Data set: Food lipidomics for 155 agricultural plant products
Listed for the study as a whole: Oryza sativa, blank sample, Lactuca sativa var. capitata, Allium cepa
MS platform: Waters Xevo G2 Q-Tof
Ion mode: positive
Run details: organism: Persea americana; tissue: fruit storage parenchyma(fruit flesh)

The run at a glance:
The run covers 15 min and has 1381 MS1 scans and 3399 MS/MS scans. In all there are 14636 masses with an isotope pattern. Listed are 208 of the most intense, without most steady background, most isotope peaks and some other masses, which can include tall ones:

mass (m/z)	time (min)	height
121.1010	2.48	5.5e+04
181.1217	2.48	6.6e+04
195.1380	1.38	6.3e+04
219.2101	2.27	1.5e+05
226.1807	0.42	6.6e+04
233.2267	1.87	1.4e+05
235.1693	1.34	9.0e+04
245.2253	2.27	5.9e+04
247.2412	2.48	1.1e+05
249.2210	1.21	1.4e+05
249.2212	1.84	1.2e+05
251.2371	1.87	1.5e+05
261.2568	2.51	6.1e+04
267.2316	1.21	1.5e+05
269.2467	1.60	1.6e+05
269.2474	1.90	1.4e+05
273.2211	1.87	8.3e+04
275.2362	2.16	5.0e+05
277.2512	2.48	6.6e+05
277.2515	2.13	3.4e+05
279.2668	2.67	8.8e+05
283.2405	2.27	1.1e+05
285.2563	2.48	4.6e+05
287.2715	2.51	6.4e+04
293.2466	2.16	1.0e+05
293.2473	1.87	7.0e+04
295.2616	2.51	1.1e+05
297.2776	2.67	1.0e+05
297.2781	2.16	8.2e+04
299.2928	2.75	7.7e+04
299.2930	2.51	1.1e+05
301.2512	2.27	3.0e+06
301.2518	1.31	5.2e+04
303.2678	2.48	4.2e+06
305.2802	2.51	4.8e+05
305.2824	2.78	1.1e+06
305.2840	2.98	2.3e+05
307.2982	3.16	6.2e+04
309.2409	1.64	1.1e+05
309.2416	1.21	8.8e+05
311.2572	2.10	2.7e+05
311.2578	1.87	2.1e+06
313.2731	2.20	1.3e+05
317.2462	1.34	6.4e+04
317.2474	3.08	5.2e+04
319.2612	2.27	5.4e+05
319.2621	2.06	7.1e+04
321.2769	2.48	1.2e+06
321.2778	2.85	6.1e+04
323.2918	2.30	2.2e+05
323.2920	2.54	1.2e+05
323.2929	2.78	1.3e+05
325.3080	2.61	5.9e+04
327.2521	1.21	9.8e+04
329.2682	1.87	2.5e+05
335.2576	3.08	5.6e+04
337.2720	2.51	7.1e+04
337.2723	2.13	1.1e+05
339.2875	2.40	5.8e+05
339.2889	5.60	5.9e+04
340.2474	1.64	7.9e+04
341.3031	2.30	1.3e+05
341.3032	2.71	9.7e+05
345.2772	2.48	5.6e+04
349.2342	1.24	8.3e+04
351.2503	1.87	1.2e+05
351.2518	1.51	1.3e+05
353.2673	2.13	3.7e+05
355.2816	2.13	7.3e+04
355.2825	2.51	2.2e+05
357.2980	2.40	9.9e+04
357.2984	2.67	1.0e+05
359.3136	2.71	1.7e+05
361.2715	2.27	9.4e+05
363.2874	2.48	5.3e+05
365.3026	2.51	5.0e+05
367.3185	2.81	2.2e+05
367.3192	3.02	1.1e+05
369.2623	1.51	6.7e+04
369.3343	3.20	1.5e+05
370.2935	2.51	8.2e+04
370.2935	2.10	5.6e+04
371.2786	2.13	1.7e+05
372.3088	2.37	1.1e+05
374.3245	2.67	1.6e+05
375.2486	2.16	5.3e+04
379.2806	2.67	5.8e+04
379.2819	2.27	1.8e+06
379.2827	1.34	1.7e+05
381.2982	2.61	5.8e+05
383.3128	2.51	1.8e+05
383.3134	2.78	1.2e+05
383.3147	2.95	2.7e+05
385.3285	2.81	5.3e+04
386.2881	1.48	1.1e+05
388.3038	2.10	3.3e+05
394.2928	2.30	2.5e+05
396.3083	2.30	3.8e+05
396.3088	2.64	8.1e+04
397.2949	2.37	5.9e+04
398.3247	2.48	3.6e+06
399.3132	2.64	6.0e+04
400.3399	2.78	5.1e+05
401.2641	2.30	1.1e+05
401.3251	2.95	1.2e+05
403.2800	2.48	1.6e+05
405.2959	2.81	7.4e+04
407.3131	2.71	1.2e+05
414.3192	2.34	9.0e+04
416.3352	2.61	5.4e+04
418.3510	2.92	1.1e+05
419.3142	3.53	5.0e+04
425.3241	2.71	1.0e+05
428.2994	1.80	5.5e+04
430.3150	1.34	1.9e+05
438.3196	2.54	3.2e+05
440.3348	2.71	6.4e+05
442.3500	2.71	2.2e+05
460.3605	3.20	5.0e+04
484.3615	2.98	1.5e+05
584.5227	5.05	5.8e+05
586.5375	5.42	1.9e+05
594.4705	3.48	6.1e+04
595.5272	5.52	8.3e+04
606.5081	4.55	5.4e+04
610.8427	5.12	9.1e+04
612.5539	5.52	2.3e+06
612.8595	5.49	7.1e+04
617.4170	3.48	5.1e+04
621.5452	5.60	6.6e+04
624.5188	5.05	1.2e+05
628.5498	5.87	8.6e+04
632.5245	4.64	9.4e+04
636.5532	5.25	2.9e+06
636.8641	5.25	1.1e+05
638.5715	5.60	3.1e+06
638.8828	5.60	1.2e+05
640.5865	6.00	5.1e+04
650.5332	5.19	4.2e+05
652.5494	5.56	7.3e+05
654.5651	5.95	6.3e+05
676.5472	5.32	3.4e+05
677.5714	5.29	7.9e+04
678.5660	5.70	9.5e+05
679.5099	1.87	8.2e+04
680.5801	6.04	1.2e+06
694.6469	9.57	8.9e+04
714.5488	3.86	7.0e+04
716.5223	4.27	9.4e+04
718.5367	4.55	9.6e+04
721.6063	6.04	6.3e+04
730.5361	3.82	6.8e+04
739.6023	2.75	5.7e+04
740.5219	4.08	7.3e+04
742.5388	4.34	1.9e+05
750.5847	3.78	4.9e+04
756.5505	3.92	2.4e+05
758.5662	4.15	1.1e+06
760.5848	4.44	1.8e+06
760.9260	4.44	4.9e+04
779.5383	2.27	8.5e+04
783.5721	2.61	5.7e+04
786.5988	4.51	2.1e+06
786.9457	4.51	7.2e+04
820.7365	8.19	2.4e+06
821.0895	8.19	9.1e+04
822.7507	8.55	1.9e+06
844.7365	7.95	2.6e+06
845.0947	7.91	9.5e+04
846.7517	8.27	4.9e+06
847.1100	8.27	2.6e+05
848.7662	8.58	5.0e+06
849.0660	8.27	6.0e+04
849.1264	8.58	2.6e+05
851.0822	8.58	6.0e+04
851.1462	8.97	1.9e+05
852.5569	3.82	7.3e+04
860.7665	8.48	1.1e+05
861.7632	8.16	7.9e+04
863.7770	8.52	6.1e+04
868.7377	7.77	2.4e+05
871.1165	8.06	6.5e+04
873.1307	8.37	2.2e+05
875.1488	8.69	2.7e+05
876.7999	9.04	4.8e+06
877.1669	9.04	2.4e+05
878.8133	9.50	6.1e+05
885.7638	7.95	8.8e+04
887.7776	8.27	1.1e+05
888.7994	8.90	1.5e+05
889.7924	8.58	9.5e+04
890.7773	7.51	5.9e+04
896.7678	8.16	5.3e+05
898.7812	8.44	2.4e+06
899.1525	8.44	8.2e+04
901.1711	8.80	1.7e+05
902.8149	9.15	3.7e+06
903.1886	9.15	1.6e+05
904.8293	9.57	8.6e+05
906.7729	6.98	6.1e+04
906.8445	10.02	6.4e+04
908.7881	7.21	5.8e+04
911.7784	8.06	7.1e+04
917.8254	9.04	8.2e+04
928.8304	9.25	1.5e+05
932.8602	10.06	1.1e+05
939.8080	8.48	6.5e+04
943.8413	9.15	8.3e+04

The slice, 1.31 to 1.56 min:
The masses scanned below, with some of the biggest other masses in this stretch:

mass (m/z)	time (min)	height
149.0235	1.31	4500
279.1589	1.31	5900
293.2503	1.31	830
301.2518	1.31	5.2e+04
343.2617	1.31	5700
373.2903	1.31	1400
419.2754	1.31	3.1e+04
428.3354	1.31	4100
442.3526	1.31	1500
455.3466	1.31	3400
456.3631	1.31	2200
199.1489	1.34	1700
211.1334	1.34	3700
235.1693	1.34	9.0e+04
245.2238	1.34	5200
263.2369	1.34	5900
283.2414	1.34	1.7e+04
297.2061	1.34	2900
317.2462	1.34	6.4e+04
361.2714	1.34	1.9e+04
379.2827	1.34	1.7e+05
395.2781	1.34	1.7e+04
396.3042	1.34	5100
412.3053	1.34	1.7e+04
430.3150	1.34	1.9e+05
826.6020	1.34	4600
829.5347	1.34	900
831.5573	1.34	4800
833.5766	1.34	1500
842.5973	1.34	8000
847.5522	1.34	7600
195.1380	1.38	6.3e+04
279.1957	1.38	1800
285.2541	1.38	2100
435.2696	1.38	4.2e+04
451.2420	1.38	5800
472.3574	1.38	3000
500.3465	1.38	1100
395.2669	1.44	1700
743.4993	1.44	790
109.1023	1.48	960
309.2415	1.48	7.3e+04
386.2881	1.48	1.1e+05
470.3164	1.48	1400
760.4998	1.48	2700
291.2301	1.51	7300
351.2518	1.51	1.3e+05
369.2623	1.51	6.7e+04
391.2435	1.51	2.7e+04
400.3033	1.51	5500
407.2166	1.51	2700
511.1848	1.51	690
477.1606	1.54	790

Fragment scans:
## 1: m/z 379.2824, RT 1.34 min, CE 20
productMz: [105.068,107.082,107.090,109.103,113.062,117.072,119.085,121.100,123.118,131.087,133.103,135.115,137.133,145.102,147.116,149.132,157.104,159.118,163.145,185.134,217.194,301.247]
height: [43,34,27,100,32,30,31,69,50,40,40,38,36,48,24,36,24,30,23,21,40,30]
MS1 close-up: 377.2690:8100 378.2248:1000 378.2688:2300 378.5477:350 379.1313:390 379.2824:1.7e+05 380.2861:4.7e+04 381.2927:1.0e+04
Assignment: Tentative composition C23H39O4+. A better scan would help confirm this.

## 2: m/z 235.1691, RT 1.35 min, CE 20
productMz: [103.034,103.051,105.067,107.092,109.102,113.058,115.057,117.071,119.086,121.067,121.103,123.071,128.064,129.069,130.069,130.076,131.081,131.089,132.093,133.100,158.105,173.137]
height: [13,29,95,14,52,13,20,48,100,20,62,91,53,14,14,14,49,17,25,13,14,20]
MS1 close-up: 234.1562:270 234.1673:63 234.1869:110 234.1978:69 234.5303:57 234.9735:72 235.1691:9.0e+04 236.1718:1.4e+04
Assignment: Ion formula C15H23O2+; adduct and structure open. Much of the strong signal is not assigned to this ion.

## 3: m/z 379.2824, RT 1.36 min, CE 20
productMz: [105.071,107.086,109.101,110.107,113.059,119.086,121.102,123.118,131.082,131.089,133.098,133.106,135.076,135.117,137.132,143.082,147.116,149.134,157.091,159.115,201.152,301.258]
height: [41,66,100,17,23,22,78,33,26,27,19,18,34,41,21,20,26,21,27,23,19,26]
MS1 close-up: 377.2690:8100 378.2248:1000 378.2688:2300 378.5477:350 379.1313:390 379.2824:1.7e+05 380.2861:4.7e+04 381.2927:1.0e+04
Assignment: Ion formula C23H39O4+; adduct and structure open.

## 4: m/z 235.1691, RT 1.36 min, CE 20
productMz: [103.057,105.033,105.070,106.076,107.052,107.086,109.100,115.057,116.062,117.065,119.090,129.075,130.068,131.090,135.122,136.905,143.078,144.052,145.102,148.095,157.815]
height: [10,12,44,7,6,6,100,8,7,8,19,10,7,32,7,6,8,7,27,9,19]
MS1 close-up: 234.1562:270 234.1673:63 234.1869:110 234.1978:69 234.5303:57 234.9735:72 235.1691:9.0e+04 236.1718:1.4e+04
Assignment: Ion formula C15H23O2+; adduct and structure open. Much of the strong signal is not assigned to this ion.

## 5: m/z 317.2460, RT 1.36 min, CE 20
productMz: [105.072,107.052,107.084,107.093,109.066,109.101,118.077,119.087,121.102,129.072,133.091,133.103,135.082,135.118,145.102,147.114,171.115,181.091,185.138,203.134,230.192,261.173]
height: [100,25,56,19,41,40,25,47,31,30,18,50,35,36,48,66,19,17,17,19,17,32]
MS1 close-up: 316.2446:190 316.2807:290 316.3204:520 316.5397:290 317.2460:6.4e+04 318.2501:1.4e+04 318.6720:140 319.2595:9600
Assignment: Ion formula C21H33O2+; adduct and structure open. A better scan would help confirm this. Much of the strong signal is not assigned to this ion.

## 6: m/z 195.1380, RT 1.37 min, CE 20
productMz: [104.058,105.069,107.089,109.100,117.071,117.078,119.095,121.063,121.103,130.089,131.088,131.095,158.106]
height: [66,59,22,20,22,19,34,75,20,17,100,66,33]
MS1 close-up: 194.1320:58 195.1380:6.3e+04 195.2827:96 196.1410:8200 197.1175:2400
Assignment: Tentative composition C12H19O2+. Much of the strong signal is not assigned to this ion.

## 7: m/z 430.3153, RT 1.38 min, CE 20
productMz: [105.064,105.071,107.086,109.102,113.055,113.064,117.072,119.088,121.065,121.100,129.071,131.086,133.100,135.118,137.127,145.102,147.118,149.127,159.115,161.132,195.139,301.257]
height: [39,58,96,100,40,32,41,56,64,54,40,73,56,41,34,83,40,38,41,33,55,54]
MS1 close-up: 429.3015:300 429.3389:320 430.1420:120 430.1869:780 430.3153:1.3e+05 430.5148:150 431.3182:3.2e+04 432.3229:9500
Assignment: Fragments with one fitting formula: 161.132 C12H17+, 145.102 C11H13+, 131.086 C10H11+, 121.065 C8H9O+, 109.102 C8H13+, 107.086 C8H11+. No confident formula. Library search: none.

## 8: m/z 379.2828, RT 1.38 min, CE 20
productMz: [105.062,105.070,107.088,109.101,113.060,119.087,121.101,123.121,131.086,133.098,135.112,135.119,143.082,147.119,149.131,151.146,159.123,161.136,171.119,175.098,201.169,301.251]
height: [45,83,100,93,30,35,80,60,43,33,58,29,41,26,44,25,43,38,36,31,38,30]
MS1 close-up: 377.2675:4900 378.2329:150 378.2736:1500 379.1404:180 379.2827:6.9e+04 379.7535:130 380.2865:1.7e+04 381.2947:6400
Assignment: Tentative composition C23H39O4+. Much of the strong signal is not assigned to this ion.

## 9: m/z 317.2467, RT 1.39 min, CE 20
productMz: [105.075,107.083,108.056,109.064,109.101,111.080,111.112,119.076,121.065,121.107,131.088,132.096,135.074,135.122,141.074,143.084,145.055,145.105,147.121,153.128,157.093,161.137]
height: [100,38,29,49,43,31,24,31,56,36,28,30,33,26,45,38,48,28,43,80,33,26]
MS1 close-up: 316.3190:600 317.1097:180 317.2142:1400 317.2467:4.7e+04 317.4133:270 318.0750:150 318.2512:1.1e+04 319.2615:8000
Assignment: Fragments with one fitting formula: 153.128 C10H17O+, 121.065 C8H9O+, 109.101 C8H13+. No confident formula. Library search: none.

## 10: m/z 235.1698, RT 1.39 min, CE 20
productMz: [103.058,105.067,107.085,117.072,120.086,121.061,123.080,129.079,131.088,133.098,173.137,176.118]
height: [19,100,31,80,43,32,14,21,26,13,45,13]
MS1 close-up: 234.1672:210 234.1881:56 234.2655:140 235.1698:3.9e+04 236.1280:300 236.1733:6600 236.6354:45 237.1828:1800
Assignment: Tentative composition C15H23O2+. A better scan would help confirm this. Much of the strong signal is not assigned to this ion.

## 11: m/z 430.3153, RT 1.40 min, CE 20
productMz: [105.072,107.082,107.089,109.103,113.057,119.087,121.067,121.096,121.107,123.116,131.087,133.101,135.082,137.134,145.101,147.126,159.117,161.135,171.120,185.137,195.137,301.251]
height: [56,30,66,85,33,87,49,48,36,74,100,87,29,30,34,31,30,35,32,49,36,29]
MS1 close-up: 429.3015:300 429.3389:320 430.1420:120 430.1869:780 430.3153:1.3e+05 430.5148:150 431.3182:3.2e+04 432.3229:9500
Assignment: Tentative composition C23H44NO6+.

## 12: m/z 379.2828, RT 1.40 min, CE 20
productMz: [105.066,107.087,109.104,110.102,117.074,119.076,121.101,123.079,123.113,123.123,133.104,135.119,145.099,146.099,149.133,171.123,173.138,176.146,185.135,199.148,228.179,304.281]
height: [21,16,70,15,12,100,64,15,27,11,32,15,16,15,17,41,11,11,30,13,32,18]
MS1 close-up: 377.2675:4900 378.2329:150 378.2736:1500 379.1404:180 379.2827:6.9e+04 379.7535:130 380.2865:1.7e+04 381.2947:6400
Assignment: Tentative composition C23H39O4+. Much of the strong signal is not assigned to this ion.

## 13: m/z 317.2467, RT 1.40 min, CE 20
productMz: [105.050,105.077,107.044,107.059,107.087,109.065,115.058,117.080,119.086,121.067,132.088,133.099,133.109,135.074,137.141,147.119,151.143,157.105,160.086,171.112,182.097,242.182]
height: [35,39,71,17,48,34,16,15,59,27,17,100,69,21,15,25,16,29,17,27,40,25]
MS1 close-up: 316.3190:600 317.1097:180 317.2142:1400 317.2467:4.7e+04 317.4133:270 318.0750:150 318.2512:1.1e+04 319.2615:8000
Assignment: Tentative composition C21H33O2+. Much of the strong signal is not assigned to this ion.

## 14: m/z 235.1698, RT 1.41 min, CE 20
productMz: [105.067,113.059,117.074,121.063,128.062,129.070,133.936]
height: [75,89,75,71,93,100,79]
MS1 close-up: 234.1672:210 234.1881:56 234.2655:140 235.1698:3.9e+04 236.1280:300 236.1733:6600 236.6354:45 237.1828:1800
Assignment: Tentative composition C15H23O2+. A better scan would help confirm this. Much of the strong signal is not assigned to this ion.

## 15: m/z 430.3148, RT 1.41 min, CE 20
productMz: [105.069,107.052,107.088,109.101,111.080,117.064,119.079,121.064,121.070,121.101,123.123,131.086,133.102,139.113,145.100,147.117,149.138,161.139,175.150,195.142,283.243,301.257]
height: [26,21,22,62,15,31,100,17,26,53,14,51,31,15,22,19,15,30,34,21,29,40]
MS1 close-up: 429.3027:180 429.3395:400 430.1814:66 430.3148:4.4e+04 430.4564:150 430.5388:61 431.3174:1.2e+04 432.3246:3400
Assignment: Fragments with one fitting formula: 161.139 C6H17N4O+, 147.117 C11H15+, 139.113 C9H15O+, 131.086 C10H11+, 109.101 C8H13+. No confident formula. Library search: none.

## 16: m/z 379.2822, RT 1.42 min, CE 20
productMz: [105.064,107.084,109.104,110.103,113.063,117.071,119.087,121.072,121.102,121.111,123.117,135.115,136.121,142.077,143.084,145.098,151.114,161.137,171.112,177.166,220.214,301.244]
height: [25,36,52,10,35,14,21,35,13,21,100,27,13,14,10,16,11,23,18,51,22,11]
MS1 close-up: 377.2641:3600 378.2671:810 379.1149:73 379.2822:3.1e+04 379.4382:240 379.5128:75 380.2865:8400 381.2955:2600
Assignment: Tentative composition C23H39O4+. Much of the strong signal is not assigned to this ion.

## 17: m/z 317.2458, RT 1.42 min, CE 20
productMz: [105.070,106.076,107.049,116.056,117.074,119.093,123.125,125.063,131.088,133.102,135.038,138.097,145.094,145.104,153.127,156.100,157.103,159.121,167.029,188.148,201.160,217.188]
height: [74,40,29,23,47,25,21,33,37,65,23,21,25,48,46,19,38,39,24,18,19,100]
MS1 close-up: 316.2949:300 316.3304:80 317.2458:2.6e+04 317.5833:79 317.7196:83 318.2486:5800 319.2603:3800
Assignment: Tentative composition C21H33O2+. Much of the strong signal is not assigned to this ion.

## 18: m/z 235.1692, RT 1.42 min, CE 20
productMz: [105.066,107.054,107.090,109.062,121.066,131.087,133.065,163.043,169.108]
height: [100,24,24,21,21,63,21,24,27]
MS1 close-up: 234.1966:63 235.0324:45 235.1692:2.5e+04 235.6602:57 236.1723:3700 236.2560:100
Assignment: Tentative composition C15H23O2+. Much of the strong signal is not assigned to this ion.

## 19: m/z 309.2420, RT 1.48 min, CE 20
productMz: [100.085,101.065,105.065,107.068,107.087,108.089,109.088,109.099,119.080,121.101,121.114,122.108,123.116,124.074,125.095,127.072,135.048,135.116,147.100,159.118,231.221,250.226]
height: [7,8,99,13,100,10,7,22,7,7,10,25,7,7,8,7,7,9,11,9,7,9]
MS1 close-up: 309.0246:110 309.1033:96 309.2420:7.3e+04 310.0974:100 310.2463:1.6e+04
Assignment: Tentative composition C19H33O3+. A better scan would help confirm this. Much of the strong signal is not assigned to this ion.

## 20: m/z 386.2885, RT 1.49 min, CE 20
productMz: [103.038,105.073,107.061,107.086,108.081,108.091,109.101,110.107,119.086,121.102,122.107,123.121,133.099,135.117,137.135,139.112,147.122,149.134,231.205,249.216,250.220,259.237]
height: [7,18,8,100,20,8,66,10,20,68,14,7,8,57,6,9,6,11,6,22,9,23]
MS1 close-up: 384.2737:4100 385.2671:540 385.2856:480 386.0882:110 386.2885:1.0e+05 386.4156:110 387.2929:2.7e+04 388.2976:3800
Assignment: Ion formula C21H40NO5+; adduct and structure open.
Peaks:
- m/z 139.112 C9H15O+
- m/z 119.086 C9H11+
- m/z 109.101 C8H13+
- m/z 108.081 C7H10N+
- m/z 107.086 C8H11+
- m/z 103.038 C4H7O3+

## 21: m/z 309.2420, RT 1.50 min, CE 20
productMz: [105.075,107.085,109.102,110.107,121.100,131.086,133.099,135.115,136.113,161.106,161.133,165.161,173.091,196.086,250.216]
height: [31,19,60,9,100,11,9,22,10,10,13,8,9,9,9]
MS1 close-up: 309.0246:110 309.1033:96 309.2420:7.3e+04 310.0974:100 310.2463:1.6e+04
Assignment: Tentative composition C19H33O3+. A better scan would help confirm this.

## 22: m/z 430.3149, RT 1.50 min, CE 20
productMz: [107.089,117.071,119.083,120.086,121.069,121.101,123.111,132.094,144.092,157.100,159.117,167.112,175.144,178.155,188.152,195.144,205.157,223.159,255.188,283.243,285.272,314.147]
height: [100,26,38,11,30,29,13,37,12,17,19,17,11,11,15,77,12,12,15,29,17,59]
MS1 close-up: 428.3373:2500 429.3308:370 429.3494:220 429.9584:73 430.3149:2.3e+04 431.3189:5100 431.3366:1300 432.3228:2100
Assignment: Fragments with one fitting formula: 159.117 C12H15+. No confident formula. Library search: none.

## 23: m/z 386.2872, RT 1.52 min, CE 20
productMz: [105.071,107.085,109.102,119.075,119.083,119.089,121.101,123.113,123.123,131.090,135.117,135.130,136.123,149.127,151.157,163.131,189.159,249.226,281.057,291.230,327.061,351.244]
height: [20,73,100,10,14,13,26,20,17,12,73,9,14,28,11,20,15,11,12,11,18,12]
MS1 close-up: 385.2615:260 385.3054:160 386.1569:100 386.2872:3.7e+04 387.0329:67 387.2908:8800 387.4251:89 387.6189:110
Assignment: Tentative composition C21H40NO5+.
Peaks:
- m/z 109.102 C8H13+
- m/z 107.085 C8H11+

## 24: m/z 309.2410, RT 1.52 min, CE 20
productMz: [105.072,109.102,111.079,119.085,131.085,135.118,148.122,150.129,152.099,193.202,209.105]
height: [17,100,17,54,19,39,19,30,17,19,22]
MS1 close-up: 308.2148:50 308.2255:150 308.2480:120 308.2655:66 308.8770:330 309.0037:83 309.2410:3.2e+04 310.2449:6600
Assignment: Tentative composition C19H33O3+. A better scan would help confirm this.

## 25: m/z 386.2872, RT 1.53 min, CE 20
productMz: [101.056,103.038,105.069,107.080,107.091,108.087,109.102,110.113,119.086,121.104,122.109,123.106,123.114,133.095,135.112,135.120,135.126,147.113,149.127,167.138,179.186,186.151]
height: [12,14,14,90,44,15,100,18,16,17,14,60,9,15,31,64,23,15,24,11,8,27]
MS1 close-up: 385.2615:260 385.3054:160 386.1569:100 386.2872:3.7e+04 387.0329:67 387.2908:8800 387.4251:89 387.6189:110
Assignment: Ion formula C21H40NO5+; adduct and structure open. This ion alone may not settle the call. Much of the strong signal is not assigned to this ion.

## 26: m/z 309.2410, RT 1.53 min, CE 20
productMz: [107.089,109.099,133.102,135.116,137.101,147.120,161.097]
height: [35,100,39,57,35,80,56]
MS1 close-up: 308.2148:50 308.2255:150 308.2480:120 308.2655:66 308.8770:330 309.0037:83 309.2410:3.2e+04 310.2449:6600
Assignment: Tentative composition C19H33O3+. A better scan would help confirm this. Much of the strong signal is not assigned to this ion.

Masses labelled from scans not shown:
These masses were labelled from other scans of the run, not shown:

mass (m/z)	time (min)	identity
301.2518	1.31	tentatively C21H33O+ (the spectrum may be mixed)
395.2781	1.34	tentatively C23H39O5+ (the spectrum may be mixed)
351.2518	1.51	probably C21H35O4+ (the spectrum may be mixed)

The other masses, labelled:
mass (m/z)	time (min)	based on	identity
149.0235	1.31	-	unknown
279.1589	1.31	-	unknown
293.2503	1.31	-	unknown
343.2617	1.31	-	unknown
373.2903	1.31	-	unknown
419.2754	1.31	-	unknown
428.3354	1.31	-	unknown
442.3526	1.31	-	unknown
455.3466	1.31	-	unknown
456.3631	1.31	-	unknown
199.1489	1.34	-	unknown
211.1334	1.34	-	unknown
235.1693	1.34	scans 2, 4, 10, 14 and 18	probably C15H23O2+ (the spectrum may be mixed)
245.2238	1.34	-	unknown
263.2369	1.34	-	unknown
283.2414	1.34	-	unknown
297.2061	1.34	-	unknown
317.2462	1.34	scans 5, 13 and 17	probably C21H33O2+ (the spectrum may be mixed)
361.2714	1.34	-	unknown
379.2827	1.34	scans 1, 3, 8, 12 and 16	tentatively C23H39O4+
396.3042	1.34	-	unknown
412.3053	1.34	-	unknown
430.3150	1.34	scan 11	tentatively C23H44NO6+, which with 847.5522 and 842.5973 fits [M+NH4]+ of C23H40O6
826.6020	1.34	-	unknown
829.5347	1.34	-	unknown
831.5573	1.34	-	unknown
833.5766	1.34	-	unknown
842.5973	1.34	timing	probably [2M+NH4]+ of the molecule that gives 430.3150 (tentatively C23H40O6)
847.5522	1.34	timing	probably [2M+Na]+ of the molecule that gives 430.3150 (tentatively C23H40O6)
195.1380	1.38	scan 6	tentatively C12H19O2+ (the spectrum may be mixed)
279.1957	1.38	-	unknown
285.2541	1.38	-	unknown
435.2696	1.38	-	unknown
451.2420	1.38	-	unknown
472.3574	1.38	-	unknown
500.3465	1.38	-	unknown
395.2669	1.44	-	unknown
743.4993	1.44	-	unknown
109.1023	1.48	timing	probably an in-source fragment of the molecule that gives 386.2881 (C21H36O5)
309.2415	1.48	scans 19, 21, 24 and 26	tentatively C19H33O3+ (the spectrum may be mixed)
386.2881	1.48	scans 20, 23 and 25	C21H40NO5+, which with 369.2623, 391.2435, 407.2166 and 109.1023 fits [M+NH4]+ of C21H36O5
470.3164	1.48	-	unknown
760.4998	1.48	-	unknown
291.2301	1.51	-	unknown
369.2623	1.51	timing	probably [M+H]+ of the molecule that gives 386.2881 (C21H36O5)
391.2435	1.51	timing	probably [M+Na]+ of the molecule that gives 386.2881 (C21H36O5)
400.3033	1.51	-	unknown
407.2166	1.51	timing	probably [M+K]+ of the molecule that gives 386.2881 (C21H36O5)
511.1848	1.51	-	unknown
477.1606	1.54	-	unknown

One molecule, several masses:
- At 1.34 min, 3 masses probably come from one molecule, C23H40O6: 430.3150 [M+NH4]+, 847.5522 [2M+Na]+ and 842.5973 [2M+NH4]+.
- At 1.48 min, 5 masses probably come from one molecule, C21H36O5: 386.2881 [M+NH4]+, 369.2623 [M+H]+, 391.2435 [M+Na]+, 407.2166 [M+K]+ and 109.1023 fragment.